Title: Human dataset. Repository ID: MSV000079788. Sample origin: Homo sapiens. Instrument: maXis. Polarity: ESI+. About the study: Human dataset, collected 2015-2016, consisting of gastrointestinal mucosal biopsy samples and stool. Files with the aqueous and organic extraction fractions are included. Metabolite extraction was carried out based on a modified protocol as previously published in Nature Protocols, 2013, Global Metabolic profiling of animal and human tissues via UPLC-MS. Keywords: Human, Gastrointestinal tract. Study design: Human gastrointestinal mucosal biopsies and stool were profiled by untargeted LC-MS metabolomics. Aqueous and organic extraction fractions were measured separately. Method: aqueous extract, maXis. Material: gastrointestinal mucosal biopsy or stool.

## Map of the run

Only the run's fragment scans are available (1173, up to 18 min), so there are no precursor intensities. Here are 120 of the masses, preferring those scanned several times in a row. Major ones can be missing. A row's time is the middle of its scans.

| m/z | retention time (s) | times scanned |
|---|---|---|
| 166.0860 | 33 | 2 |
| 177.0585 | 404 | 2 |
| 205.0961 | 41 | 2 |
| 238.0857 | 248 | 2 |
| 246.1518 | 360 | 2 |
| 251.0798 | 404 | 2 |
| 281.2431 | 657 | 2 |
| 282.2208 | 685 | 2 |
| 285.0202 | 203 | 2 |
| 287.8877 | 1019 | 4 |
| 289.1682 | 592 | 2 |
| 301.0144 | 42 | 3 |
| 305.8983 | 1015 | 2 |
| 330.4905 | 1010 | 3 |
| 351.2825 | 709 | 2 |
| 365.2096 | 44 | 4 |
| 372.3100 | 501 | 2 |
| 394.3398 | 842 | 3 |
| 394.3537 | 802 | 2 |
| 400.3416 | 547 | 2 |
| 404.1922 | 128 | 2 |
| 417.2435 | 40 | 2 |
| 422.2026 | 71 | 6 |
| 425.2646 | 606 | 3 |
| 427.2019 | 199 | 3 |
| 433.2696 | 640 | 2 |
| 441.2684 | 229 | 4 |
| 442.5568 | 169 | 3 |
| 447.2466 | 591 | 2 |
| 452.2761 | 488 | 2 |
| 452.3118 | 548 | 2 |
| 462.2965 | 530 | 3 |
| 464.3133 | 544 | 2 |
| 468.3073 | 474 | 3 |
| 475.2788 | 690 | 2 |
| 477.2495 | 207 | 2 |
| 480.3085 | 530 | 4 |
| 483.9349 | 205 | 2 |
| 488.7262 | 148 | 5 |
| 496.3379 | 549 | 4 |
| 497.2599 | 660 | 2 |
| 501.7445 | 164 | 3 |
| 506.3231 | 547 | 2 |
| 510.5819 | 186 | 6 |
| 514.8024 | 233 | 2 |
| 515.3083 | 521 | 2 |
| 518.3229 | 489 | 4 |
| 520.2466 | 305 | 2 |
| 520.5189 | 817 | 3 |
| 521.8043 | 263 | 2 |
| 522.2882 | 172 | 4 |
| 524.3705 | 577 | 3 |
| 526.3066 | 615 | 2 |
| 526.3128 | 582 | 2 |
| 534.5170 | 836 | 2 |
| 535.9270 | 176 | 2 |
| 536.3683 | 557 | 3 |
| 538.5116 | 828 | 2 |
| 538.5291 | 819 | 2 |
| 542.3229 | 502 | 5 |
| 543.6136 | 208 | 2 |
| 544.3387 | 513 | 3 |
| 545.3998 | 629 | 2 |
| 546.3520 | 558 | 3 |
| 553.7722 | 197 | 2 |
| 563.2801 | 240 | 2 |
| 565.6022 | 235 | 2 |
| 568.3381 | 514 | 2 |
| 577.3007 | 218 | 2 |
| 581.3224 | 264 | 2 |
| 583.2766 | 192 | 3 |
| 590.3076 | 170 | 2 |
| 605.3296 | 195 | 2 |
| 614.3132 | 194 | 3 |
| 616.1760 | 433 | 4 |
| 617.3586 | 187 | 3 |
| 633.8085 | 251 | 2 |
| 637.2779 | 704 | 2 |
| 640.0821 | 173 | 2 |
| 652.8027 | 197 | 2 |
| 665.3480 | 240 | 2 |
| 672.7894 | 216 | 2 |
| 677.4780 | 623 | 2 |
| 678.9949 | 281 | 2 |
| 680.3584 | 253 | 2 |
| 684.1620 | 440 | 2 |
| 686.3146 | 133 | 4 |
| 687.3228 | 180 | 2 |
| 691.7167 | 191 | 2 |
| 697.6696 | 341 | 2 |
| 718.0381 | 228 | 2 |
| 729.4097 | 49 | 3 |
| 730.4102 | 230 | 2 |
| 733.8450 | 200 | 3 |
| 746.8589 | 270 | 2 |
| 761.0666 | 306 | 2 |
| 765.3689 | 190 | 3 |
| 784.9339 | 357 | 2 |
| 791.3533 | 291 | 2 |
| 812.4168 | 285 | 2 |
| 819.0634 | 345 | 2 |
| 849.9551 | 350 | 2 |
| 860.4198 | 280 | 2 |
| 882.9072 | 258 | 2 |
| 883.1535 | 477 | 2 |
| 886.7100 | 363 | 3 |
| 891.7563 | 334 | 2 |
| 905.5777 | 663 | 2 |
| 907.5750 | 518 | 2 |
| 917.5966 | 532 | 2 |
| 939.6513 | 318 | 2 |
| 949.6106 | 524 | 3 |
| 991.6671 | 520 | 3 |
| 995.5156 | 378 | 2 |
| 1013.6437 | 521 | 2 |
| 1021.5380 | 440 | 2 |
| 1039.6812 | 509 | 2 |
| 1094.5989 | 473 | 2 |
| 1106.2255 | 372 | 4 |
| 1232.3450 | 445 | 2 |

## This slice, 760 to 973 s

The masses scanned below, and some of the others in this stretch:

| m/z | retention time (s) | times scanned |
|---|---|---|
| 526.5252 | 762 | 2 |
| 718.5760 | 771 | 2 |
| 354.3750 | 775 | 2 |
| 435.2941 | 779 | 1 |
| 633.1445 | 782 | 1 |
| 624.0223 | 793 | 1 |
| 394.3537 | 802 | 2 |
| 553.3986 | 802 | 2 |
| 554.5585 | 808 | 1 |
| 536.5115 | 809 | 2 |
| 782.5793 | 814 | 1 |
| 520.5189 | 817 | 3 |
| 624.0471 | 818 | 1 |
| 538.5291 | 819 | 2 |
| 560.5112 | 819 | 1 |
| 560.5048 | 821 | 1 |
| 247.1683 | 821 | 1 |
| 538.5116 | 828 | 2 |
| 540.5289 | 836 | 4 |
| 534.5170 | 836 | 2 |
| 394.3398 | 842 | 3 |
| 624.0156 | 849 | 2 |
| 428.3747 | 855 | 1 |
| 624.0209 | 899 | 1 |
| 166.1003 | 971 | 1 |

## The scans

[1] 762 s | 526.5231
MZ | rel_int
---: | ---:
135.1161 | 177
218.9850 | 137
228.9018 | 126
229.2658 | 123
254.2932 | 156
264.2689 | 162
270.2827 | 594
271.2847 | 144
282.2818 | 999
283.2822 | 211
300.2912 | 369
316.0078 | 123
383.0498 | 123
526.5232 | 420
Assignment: Ion formula probably C33H68NO3+. A better scan would help confirm this. Some main peaks are unassigned, so the spectrum may be mixed.

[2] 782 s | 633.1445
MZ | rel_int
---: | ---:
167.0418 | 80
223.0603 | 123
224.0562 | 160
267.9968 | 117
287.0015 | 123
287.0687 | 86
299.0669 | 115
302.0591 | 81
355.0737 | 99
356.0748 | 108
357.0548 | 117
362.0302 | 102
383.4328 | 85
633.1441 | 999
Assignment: Ion formula probably C27H30NaO16+. A better scan would help confirm this. (p = 0.82)

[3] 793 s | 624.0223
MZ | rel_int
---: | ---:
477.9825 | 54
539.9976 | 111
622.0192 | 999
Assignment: Reads as inorganic or metal-containing ion. A better scan would help confirm this. (p = 0.76)

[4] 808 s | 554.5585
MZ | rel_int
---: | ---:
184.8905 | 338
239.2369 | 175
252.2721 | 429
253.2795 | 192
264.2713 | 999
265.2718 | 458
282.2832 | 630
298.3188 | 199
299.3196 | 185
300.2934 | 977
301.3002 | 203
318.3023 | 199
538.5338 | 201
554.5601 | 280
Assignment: Ion formula probably C34H72N3O2+. This ion alone may not settle the call. Some main peaks are unassigned, so the spectrum may be mixed.

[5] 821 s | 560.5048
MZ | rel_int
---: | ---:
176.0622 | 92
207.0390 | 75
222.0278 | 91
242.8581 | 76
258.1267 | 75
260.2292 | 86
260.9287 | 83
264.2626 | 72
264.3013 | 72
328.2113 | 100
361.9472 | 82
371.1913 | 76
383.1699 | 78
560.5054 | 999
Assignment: The ion is C34H67NNaO3+. This ion alone may not settle the call.

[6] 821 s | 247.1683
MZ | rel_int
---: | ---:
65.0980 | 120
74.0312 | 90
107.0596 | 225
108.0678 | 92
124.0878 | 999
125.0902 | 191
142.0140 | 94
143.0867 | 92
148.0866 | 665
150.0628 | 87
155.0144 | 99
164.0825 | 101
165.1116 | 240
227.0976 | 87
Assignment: Ion formula probably C12H19N6+. (p = 0.74)

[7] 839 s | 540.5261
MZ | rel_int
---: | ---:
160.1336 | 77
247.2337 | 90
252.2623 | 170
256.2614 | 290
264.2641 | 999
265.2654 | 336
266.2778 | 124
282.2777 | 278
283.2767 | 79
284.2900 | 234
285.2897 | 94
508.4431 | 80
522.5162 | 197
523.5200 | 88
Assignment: Precursor loses H2O to 522.5162. Ion formula probably C34H68NO3+. The selected precursor is its M+2 isotope peak.

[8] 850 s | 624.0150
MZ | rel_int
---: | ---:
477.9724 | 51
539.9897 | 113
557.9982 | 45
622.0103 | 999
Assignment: Reads as inorganic or metal-containing ion. (p = 0.80)

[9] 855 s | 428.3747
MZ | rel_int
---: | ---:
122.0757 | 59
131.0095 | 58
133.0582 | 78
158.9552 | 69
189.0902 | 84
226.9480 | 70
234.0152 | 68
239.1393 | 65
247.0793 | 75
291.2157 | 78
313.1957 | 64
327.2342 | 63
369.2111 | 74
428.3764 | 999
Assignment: Ion formula probably C25H50NO4+. A better scan would help confirm this.

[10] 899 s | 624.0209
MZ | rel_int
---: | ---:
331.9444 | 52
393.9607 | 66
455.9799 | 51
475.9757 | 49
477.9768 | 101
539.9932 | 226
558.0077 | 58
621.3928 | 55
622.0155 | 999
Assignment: Reads as inorganic or metal-containing ion. (p = 0.80)

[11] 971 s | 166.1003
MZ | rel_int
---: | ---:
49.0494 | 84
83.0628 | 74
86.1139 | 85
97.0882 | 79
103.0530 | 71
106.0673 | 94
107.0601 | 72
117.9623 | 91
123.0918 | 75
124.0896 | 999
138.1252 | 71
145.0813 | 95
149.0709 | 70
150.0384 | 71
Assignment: Precursor loses C2H2O to 124.0896. No formula scored well. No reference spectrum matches.

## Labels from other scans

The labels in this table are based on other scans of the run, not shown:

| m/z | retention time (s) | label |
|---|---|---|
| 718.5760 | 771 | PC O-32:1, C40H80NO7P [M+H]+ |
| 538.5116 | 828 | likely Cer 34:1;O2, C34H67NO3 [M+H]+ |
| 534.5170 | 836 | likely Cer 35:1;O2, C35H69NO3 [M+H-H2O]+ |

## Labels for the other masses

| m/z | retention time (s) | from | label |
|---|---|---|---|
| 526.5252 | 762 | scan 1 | tentatively C33H68NO3+ (the spectrum may be mixed) |
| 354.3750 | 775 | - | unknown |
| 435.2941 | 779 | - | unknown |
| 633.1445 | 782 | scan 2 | tentatively C27H30NaO16+ |
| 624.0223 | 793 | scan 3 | probably an inorganic or metal-containing ion |
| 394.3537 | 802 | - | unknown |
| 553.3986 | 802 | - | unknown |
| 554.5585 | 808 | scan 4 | tentatively C34H72N3O2+ (the spectrum may be mixed) |
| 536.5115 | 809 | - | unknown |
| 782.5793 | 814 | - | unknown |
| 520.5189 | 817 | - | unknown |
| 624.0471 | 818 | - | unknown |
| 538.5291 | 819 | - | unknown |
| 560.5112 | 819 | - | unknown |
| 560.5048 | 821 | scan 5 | probably C34H67NNaO3+ |
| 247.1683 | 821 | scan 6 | tentatively C12H19N6+ |
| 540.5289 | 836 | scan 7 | perhaps an isotope peak of C34H68NO3+ |
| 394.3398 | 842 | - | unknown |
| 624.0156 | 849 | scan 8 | probably an inorganic or metal-containing ion |
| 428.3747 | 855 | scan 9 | tentatively C25H50NO4+ |
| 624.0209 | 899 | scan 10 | probably an inorganic or metal-containing ion |
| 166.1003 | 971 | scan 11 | unknown |